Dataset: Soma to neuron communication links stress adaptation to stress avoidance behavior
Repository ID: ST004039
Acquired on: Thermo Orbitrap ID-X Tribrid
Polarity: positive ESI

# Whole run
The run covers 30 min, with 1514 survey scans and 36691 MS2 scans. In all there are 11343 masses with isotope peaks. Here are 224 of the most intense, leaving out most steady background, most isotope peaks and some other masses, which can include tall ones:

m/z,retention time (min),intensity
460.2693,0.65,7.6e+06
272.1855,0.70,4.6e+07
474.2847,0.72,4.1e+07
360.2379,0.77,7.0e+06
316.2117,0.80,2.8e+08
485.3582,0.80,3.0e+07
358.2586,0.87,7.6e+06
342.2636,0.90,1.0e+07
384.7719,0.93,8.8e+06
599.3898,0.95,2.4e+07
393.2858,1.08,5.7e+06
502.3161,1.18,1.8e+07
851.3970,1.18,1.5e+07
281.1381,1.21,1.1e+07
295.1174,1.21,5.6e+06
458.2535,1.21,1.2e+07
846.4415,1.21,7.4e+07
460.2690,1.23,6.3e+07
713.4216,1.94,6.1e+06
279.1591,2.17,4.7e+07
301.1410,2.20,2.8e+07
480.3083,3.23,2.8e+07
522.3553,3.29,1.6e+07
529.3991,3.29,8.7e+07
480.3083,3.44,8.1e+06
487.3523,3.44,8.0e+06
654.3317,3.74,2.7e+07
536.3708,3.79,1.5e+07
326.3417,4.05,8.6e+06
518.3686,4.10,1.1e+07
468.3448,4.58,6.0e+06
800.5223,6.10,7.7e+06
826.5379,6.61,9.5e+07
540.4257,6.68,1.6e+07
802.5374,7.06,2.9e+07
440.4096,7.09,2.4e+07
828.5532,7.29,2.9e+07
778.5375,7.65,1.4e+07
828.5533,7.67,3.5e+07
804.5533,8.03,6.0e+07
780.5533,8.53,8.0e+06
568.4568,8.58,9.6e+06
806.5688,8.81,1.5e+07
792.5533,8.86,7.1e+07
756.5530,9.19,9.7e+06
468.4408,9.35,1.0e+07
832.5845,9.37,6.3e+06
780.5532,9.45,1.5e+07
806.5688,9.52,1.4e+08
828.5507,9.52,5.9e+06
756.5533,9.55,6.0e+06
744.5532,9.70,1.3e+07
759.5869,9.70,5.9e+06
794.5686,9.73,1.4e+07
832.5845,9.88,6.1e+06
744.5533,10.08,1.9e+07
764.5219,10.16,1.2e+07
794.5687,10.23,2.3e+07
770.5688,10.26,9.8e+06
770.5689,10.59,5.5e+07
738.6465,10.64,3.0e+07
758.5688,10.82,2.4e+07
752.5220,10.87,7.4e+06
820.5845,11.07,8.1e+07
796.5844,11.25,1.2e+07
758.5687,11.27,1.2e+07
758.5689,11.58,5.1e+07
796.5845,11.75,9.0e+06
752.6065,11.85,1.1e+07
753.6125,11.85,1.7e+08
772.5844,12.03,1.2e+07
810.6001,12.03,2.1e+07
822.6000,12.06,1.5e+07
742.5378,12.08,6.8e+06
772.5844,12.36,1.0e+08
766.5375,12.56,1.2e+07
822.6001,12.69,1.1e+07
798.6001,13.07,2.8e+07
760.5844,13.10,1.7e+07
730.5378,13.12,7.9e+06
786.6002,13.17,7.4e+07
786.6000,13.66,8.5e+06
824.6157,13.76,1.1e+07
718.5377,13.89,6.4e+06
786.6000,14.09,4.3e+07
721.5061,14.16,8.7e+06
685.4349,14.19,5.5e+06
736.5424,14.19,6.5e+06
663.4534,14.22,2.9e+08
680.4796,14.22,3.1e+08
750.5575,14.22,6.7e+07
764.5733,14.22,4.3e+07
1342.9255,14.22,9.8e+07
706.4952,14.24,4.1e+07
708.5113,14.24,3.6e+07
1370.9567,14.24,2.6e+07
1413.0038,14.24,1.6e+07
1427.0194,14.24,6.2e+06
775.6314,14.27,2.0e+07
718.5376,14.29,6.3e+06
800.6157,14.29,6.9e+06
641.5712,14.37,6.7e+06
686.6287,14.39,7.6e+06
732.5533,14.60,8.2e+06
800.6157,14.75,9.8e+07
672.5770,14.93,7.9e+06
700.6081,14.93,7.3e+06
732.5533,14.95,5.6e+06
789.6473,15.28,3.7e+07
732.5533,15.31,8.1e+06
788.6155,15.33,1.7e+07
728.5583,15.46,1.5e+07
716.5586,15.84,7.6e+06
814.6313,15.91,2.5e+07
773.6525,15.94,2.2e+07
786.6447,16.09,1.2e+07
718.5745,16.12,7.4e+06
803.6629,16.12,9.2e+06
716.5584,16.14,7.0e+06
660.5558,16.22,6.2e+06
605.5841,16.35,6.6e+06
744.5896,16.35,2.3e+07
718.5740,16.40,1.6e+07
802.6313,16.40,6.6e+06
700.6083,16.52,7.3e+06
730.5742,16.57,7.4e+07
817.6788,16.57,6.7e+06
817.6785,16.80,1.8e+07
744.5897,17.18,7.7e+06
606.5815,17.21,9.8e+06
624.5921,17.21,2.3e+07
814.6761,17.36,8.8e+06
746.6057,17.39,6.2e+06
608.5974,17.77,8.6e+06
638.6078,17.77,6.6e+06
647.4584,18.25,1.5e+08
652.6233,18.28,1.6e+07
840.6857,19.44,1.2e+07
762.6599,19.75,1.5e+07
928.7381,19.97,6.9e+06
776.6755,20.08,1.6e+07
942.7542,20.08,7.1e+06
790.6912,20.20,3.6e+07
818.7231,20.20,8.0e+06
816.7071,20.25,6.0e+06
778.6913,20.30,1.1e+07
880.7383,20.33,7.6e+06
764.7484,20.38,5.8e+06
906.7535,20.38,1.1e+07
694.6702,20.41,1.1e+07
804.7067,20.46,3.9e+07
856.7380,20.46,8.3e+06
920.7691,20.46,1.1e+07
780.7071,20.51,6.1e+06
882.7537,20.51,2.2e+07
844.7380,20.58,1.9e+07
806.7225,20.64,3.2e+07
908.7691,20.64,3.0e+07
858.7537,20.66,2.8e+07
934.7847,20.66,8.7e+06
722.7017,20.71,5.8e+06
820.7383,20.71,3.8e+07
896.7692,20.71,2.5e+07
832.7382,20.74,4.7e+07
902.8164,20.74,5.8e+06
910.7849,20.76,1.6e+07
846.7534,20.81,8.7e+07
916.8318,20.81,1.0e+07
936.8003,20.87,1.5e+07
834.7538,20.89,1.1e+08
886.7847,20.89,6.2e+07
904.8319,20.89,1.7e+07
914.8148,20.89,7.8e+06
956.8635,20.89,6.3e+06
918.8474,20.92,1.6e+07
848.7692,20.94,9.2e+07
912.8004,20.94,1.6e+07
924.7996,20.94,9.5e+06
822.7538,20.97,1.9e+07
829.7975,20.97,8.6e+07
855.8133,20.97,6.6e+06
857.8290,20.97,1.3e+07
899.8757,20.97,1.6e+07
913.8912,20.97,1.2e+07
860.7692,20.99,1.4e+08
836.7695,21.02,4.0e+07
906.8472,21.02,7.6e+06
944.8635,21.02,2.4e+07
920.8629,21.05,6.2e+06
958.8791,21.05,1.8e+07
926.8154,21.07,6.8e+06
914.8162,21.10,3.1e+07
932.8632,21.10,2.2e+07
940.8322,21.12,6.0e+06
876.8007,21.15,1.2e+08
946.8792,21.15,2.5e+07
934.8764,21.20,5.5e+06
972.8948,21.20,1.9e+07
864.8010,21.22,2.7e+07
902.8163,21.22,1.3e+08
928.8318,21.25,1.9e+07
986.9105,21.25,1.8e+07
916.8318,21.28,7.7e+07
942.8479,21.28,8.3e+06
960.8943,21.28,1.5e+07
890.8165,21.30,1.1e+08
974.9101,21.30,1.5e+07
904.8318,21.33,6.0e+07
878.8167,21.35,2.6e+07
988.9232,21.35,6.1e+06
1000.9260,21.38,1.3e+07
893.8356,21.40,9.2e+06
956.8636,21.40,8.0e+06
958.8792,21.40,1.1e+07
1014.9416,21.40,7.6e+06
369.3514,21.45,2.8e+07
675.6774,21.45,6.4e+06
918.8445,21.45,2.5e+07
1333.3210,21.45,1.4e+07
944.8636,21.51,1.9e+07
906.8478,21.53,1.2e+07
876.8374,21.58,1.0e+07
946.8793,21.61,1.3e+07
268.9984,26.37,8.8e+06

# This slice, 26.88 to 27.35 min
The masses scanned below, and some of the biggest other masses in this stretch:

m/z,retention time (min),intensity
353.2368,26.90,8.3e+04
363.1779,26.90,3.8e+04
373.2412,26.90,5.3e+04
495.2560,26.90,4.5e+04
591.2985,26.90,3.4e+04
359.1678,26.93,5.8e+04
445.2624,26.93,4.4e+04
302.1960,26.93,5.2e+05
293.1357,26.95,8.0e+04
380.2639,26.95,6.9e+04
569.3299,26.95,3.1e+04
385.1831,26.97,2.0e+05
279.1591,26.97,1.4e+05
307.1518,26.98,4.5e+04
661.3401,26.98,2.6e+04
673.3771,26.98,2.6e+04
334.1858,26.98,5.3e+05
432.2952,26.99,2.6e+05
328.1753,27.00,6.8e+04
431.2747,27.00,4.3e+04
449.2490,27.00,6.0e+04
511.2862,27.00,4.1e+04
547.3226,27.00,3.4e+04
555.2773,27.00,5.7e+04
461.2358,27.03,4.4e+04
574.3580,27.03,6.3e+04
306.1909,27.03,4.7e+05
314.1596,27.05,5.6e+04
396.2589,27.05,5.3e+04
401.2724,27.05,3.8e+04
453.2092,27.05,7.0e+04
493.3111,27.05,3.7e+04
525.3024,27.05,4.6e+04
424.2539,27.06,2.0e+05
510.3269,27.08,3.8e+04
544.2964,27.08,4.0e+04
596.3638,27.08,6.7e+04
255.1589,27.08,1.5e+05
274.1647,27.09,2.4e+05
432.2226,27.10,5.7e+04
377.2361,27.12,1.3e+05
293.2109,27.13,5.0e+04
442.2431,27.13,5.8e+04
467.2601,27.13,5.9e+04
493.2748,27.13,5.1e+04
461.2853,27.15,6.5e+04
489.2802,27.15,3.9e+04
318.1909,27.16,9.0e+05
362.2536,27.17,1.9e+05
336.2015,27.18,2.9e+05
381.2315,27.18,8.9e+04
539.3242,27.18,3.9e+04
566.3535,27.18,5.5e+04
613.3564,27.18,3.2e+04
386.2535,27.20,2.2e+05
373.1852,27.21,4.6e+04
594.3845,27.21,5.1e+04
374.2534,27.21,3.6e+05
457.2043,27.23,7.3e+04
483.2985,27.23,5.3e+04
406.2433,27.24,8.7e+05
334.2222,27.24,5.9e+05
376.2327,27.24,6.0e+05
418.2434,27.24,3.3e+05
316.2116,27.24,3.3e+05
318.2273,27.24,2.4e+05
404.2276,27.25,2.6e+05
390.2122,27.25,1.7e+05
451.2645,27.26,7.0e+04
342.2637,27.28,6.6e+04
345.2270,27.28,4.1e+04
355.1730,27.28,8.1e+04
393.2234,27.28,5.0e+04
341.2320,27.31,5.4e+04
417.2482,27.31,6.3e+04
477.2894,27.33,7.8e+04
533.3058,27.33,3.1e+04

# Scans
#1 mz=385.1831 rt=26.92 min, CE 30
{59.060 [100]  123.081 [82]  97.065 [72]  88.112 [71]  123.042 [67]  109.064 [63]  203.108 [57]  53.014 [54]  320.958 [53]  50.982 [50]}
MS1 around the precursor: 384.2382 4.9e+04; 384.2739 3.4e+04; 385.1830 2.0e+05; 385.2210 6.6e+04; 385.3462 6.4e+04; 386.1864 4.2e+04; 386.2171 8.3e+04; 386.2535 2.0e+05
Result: Composition C17H30NaO8+; not identified further. Another ion of the same compound would help confirm this.

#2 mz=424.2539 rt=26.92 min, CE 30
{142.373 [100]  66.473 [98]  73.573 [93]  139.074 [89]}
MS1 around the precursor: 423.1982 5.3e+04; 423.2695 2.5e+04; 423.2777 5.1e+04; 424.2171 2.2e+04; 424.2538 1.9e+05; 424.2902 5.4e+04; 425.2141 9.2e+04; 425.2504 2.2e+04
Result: Best ion formula, uncertain: C19H38NO9+. Another ion of the same compound would help confirm this. Some main peaks are unassigned, so the spectrum may be mixed.

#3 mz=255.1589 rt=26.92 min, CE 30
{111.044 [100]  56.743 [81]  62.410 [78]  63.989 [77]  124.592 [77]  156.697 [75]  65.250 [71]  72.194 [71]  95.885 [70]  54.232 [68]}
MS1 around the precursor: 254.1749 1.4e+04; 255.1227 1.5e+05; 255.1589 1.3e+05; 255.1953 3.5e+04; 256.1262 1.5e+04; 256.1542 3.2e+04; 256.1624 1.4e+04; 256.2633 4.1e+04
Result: Best ion formula, uncertain: C14H23O4+. This scan alone may not settle the call. Some main peaks are unassigned, so the spectrum may be mixed. The spectrum may be mixed.

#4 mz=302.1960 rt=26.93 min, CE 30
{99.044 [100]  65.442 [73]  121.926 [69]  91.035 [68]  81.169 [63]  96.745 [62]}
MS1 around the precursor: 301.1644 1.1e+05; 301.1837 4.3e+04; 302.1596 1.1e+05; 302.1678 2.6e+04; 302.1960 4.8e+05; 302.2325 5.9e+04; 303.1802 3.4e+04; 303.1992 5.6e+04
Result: Composition C15H28NO5+; not identified further. This scan alone may not settle the call. Some main peaks are unassigned, so the spectrum may be mixed.

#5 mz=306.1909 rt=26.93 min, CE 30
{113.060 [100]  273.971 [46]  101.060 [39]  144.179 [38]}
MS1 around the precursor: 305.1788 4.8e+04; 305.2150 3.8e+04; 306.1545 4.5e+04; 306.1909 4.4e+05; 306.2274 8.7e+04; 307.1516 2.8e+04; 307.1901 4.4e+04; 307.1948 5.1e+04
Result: Best ion formula, uncertain: C14H28NO6+.
Peak assignments:
- 101.060 C5H9O2+
- 113.060 C6H9O2+ loss of C8H19NO4

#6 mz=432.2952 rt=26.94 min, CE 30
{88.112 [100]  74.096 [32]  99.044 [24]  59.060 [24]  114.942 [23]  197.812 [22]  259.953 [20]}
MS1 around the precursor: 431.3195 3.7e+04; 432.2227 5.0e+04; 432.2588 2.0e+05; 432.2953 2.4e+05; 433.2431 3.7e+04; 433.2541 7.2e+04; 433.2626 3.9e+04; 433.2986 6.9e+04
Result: Best ion formula, uncertain: C22H42NO7+. This scan alone may not settle the call. The spectrum may be mixed.
Peak assignments:
- 74.096 C4H12N+
- 88.112 C5H14N+
- 99.044 C5H7O2+

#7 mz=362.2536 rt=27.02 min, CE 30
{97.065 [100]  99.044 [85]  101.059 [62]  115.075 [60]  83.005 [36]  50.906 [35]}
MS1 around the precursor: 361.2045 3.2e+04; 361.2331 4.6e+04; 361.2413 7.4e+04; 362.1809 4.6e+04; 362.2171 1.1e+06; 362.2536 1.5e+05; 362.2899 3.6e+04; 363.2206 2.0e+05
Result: Composition C18H36NO6+; not identified further.
Peak assignments:
- 97.065 C6H9O+
- 99.044 C5H7O2+
- 101.059 C5H9O2+
- 115.075 C6H11O2+

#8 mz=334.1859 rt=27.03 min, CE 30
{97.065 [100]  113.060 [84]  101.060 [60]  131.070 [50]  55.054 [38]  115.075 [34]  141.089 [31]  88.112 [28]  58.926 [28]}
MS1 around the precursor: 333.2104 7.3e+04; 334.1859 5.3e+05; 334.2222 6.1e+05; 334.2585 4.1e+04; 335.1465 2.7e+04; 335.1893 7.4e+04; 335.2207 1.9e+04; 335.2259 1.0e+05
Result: Composition C15H28NO7+; not identified further.
Peak assignments:
- 55.054 C4H7+
- 97.065 C6H9O+
- 101.060 C5H9O2+
- 113.060 C6H9O2+
- 115.075 C6H11O2+
- 131.070 C6H11O3+

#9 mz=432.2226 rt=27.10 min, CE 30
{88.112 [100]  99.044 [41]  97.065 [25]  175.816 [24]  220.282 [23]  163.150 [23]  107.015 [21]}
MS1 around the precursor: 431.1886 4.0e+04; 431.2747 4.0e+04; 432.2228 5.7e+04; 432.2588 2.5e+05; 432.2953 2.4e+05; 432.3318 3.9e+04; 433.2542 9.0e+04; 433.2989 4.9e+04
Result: Low-mass fragments fit 99.044 C5H7O2+, 97.065 C6H9O+, 88.112 C5H14N+. The spectrum may be mixed.

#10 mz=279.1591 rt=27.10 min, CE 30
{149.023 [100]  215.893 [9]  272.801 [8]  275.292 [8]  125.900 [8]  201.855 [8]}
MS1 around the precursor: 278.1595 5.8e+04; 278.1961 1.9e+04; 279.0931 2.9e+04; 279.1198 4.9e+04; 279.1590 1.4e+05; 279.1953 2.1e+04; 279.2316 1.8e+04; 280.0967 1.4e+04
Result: Composition C16H23O4+; not identified further. Class: Benzene and substituted derivatives.
Ranked candidates for C16H22O4 [M+H]+:
- Dibutyl phthalate, CCCCOC(=O)c1ccccc1C(=O)OCCCC 0.15
- Diisobutyl phthalate, CC(C)COC(=O)c1ccccc1C(=O)OCC(C)C 0.06
- Octyl hydrogen phthalate, CCCCCCCCOC(=O)c1ccccc1C(=O)O 0.05
- none of these 0.74
Peak assignments:
- 149.023 C8H5O3+ loss of C8H18O

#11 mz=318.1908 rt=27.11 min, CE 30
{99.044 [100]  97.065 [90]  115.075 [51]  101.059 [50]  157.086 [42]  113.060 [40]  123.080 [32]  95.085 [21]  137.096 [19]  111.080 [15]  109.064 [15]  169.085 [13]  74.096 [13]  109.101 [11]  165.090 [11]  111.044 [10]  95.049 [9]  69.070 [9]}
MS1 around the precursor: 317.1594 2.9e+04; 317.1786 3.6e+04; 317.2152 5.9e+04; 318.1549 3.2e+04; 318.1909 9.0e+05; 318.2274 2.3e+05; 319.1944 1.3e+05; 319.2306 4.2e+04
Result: Composition C15H28NO6+; not identified further.
Peak assignments:
- 69.070 C5H9+
- 95.049 C6H7O+
- 95.085 C7H11+
- 97.065 C6H9O+
- 99.044 C5H7O2+
- 101.059 C5H9O2+
- 109.064 C7H9O+
- 109.101 C8H13+
- 111.044 C6H7O2+
- 111.080 C7H11O+
- 113.060 C6H9O2+
- 115.075 C6H11O2+
- 123.080 C8H11O+ loss of C7H17NO5
- 137.096 C9H13O+ loss of C6H15NO5
- 157.086 C8H13O3+ loss of C7H15NO3
- 165.090 C10H13O2+
- 169.085 C9H13O3+ loss of C6H15NO3

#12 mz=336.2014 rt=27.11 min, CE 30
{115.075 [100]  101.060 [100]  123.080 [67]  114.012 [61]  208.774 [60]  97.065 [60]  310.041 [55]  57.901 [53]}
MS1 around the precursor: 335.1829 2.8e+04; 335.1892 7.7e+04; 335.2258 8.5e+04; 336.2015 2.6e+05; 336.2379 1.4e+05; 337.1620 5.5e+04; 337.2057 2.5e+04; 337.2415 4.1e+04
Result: Composition C15H30NO7+; not identified further.
Ranked candidates for C15H26O7 [M+NH4]+:
- CC1(C)OCC(COCC(=O)COCC2COC(C)(C)O2)O1 0.04
- COC1CC(OC2CCC(O)C(C)O2)C(OC(C)=O)C(C)O1 0.04
- CC1(C)OCC(C2OC(C)(C)OC2C2OC(C)(C)OC2O)O1 0.04
- 1,3-bis[(2,2-dimethyl-1,3-dioxan-5-yl)oxy]propan-2-one, CC1(C)OCC(OCC(=O)COC2COC(C)(C)OC2)CO1 0.04
- none of these 0.84
Peak assignments:
- 97.065 C6H9O+
- 101.060 C5H9O2+
- 115.075 C6H11O2+
- 123.080 C8H11O+

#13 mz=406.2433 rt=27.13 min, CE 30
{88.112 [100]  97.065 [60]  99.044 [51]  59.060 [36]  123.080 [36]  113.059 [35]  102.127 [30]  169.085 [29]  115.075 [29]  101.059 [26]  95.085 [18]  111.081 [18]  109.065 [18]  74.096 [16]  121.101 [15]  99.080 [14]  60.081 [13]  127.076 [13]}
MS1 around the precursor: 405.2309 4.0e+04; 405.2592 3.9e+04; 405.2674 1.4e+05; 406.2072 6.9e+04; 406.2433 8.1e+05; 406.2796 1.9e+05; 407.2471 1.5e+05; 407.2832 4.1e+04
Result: Best ion formula, uncertain: C19H36NO8+.
Peak assignments:
- 95.085 C7H11+
- 97.065 C6H9O+
- 99.044 C5H7O2+
- 99.080 C6H11O+
- 101.059 C5H9O2+
- 109.065 C7H9O+
- 111.081 C7H11O+
- 113.059 C6H9O2+
- 115.075 C6H11O2+
- 121.101 C9H13+
- 123.080 C8H11O+
- 127.076 C7H11O2+
- 169.085 C9H13O3+

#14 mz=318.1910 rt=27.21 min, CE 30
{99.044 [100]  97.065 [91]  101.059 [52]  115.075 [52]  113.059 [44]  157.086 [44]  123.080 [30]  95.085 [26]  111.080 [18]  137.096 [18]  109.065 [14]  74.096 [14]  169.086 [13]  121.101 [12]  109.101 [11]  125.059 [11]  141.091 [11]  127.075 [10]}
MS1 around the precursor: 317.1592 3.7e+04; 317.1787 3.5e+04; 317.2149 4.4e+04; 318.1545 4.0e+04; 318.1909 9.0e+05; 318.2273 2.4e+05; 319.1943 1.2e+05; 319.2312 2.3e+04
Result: C15H28NO6+; most likely C15H24O6 as [M+NH4]+. No structure assigned.
Peak assignments:
- 95.085 C7H11+
- 97.065 C6H9O+
- 99.044 C5H7O2+
- 101.059 C5H9O2+
- 109.065 C7H9O+
- 109.101 C8H13+
- 111.080 C7H11O+
- 113.059 C6H9O2+
- 115.075 C6H11O2+
- 121.101 C9H13+ loss of C6H15NO6
- 123.080 C8H11O+ loss of C7H17NO5
- 125.059 C7H9O2+ loss of C8H19NO4
- 127.075 C7H11O2+ loss of C8H17NO4
- 137.096 C9H13O+ loss of C6H15NO5
- 141.091 C8H13O2+ loss of C7H15NO4
- 157.086 C8H13O3+ loss of C7H15NO3
- 169.086 C9H13O3+ loss of C6H15NO3

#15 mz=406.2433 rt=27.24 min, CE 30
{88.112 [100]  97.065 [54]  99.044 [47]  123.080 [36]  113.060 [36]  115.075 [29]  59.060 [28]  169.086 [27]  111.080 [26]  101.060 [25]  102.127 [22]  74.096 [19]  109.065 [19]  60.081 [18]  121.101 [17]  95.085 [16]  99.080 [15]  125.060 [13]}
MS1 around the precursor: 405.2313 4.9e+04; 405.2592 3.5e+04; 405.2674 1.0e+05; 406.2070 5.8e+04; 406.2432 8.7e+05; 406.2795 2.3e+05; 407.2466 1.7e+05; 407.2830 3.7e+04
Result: Best ion formula, uncertain: C19H36NO8+.
Peak assignments:
- 95.085 C7H11+
- 97.065 C6H9O+
- 99.044 C5H7O2+
- 99.080 C6H11O+
- 101.060 C5H9O2+
- 109.065 C7H9O+
- 111.080 C7H11O+
- 113.060 C6H9O2+
- 115.075 C6H11O2+
- 121.101 C9H13+
- 123.080 C8H11O+
- 125.060 C7H9O2+
- 169.086 C9H13O3+

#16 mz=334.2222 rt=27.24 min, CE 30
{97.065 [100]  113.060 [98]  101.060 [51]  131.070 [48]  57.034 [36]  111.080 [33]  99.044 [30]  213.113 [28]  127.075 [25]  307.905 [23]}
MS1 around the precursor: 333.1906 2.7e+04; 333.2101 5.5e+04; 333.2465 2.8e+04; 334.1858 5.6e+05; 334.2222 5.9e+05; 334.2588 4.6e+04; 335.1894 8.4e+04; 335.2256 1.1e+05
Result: Composition C16H32NO6+; not identified further.
Peak assignments:
- 57.034 C3H5O+
- 97.065 C6H9O+
- 99.044 C5H7O2+
- 101.060 C5H9O2+
- 111.080 C7H11O+
- 113.060 C6H9O2+
- 127.075 C7H11O2+
- 131.070 C6H11O3+

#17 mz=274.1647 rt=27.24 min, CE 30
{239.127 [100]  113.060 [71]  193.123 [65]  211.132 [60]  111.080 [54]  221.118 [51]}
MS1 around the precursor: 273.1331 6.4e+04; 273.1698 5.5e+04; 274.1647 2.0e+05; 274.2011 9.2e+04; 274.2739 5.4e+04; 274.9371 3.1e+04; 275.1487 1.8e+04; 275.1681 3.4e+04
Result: C13H24NO5+; most likely C13H20O5 as [M+NH4]+. No structure assigned.
Ranked candidates for C13H20O5 [M+NH4]+:
- CC1CC(C)(C2OC(=O)C(C)C(O)C2C)OC1=O 0.19
- CC(=O)C1(C)CC2(O)CC(C)(C(C)=O)OC2(C)O1 0.08
- none of these 0.73
Peak assignments:
- 111.080 C7H11O+ loss of C6H13NO4
- 113.060 C6H9O2+ loss of C7H15NO3
- 211.132 C12H19O3+ loss of CH5NO2
- 221.118 C13H17O3+ loss of 2 H2O + NH3
- 239.127 C13H19O4+ loss of H2O + NH3

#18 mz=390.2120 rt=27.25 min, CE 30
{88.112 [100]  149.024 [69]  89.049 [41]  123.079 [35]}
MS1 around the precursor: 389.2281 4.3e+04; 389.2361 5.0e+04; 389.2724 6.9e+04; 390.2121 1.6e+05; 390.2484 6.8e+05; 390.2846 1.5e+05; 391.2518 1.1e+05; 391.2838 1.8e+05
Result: Best ion formula, uncertain: C18H32NO8+. This scan alone may not settle the call. The spectrum may be mixed.
Peak assignments:
- 88.112 C5H14N+
- 123.079 C8H11O+
- 149.024 C8H5O3+

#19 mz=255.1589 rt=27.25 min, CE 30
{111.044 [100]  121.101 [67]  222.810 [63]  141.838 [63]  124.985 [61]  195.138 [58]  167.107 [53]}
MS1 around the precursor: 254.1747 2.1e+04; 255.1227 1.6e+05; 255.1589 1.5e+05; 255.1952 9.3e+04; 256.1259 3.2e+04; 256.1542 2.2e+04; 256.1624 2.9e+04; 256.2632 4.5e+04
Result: Best ion formula, uncertain: C14H23O4+. This scan alone may not settle the call. The spectrum may be mixed.
Peak assignments:
- 111.044 C6H7O2+ loss of C8H16O2
- 121.101 C9H13+ loss of C5H10O4
- 167.107 C10H15O2+ loss of C4H8O2
- 195.138 C12H19O2+ loss of C2H4O2

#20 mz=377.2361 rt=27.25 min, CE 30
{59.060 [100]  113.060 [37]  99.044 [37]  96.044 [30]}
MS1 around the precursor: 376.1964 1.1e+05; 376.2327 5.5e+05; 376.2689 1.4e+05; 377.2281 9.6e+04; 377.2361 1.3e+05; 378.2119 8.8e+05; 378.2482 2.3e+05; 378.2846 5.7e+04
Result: Best ion formula, uncertain: C18H34NO7+. What was isolated is the M+1 isotope of that ion. The spectrum may be mixed.

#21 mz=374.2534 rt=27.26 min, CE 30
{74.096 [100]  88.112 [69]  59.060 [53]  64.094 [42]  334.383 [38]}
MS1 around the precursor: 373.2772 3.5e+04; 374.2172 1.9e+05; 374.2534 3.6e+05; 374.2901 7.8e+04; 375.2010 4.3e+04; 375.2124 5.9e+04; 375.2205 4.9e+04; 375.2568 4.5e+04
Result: Best ion formula, uncertain: C19H36NO6+. This scan alone may not settle the call.
Peak assignments:
- 74.096 C4H12N+
- 88.112 C5H14N+

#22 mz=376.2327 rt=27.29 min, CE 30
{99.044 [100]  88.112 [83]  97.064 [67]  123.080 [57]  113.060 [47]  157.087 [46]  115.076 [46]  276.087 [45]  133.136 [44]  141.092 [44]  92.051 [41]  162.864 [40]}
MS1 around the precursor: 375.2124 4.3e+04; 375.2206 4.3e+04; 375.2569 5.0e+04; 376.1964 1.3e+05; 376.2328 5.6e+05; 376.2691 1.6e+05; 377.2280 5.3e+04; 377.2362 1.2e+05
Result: Best ion formula, uncertain: C18H34NO7+.
Peak assignments:
- 88.112 C5H14N+
- 97.064 C6H9O+
- 99.044 C5H7O2+
- 113.060 C6H9O2+
- 115.076 C6H11O2+
- 123.080 C8H11O+
- 141.092 C8H13O2+

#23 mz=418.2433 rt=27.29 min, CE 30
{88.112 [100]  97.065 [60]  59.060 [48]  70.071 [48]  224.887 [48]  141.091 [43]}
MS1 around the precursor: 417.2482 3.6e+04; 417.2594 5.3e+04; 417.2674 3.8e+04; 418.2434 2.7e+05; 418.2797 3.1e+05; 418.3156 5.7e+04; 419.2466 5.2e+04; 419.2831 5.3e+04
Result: Best ion formula, uncertain: C20H36NO8+. Another ion of the same compound would help confirm this. The spectrum may be mixed.
Peak assignments:
- 88.112 C5H14N+
- 97.065 C6H9O+
- 141.091 C8H13O2+

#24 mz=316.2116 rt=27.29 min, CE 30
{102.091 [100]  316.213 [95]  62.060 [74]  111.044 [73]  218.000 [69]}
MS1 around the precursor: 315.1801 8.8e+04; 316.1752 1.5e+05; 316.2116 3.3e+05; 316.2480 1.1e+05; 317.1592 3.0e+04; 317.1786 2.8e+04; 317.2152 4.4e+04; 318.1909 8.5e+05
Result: Composition C16H30NO5+; not identified further.
Ranked candidates for C16H29NO5 [M+H]+:
- COC(=O)CCC(=O)OCCN1C(C)(C)CC(O)CC1(C)C 0.09
- CC(=O)OCC1COC2(CC(C)(C)N(CCO)C(C)(C)C2)O1 0.05
- none of these 0.86
Peak assignments:
- 62.060 C2H8NO+
- 102.091 C5H12NO+
- 111.044 C6H7O2+
- 316.213 precursor

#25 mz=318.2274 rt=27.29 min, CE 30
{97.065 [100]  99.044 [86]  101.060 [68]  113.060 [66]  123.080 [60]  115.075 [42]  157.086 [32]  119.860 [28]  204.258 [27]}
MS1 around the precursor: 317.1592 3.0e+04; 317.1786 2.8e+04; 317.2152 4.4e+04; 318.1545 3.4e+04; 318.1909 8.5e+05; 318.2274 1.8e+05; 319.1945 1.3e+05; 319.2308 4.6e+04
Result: Best ion formula, uncertain: C16H32NO5+. The spectrum may be mixed.
Peak assignments:
- 97.065 C6H9O+
- 99.044 C5H7O2+
- 101.060 C5H9O2+
- 113.060 C6H9O2+
- 115.075 C6H11O2+
- 123.080 C8H11O+
- 157.086 C8H13O3+ loss of C8H19NO2

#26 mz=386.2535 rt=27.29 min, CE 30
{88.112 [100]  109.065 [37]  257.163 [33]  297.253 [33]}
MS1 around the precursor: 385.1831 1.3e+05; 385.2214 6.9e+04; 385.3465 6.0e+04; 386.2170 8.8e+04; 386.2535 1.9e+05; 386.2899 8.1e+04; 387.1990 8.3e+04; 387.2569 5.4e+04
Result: Best ion formula, uncertain: C20H36NO6+. The spectrum may be mixed.
Peak assignments:
- 88.112 C5H14N+
- 109.065 C7H9O+

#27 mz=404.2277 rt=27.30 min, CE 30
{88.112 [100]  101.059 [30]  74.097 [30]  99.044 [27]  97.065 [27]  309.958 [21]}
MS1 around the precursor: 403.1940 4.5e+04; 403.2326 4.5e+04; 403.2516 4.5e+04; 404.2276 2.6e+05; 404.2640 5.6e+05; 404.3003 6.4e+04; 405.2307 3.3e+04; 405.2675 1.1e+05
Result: Low-mass fragments fit 101.059 C5H9O2+, 97.065 C6H9O+, 88.112 C5H14N+, 74.097 C4H12N+. The spectrum may be mixed.

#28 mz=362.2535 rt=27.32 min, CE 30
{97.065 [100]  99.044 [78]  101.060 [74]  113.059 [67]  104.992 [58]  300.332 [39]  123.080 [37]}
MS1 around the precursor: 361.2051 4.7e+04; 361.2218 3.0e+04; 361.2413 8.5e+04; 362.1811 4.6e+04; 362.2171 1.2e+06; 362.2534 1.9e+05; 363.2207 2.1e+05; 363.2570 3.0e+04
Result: Composition C18H36NO6+; not identified further.
Peak assignments:
- 97.065 C6H9O+
- 99.044 C5H7O2+
- 101.060 C5H9O2+
- 113.059 C6H9O2+
- 123.080 C8H11O+

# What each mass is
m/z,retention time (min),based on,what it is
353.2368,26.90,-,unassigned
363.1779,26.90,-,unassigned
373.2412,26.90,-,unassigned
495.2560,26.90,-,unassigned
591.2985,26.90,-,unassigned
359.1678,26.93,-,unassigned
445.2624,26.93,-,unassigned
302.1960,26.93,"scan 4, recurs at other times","probably C15H28NO5+ (the spectrum may be mixed) (perhaps background, or a peak's tail)"
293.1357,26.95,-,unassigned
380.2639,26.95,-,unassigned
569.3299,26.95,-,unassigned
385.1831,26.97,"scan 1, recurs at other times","probably C17H30NaO8+ (perhaps background, or a peak's tail)"
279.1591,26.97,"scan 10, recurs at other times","C16H23O4+ (perhaps background, or a peak's tail)"
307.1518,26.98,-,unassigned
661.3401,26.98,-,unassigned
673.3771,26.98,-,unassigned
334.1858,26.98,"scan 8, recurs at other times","C15H28NO7+ (perhaps background, or a peak's tail)"
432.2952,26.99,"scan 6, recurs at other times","tentatively C22H42NO7+ (the spectrum may be mixed) (perhaps background, or a peak's tail)"
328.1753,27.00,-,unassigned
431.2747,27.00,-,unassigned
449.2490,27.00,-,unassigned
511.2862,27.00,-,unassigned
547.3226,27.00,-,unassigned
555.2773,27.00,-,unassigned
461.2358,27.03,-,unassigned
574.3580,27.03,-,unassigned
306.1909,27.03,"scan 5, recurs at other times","tentatively C14H28NO6+ (perhaps background, or a peak's tail)"
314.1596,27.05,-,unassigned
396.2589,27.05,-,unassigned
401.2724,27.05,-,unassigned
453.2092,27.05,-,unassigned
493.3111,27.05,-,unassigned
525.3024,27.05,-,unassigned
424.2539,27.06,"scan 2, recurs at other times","tentatively C19H38NO9+ (the spectrum may be mixed) (perhaps background, or a peak's tail)"
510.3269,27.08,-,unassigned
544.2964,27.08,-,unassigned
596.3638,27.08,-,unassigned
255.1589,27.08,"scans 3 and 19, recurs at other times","tentatively C14H23O4+ (the spectrum may be mixed) (perhaps background, or a peak's tail)"
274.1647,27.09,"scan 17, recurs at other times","probably C13H20O5 [M+NH4]+ (perhaps background, or a peak's tail)"
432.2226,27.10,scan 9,unassigned
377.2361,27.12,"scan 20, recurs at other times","perhaps an isotope peak of C18H34NO7+ (perhaps background, or a peak's tail)"
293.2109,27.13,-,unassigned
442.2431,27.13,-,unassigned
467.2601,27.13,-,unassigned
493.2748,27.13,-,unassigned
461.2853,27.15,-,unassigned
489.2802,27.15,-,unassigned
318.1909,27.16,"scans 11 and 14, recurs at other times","probably C15H24O6 [M+NH4]+ (perhaps background, or a peak's tail)"
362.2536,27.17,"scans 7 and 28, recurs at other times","C18H36NO6+ (perhaps background, or a peak's tail)"
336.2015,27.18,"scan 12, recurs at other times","C15H30NO7+ (perhaps background, or a peak's tail)"
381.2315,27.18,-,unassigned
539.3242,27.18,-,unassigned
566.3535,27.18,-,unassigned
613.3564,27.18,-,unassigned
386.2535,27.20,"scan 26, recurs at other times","tentatively C20H36NO6+ (the spectrum may be mixed) (perhaps background, or a peak's tail)"
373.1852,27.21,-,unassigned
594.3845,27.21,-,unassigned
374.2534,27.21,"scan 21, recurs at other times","tentatively C19H36NO6+ (perhaps background, or a peak's tail)"
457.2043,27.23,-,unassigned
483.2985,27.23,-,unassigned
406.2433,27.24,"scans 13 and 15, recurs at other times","tentatively C19H36NO8+ (perhaps background, or a peak's tail)"
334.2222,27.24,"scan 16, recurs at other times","C16H32NO6+ (perhaps background, or a peak's tail)"
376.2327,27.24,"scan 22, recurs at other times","tentatively C18H34NO7+ (perhaps background, or a peak's tail)"
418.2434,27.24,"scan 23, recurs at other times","tentatively C20H36NO8+ (the spectrum may be mixed) (perhaps background, or a peak's tail)"
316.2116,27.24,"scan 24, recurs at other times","C16H30NO5+ (perhaps background, or a peak's tail)"
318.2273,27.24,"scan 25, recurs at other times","tentatively C16H32NO5+ (the spectrum may be mixed) (perhaps background, or a peak's tail)"
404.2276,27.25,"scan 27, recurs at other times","unassigned (perhaps background, or a peak's tail)"
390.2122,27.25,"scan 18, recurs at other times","tentatively C18H32NO8+ (the spectrum may be mixed) (perhaps background, or a peak's tail)"
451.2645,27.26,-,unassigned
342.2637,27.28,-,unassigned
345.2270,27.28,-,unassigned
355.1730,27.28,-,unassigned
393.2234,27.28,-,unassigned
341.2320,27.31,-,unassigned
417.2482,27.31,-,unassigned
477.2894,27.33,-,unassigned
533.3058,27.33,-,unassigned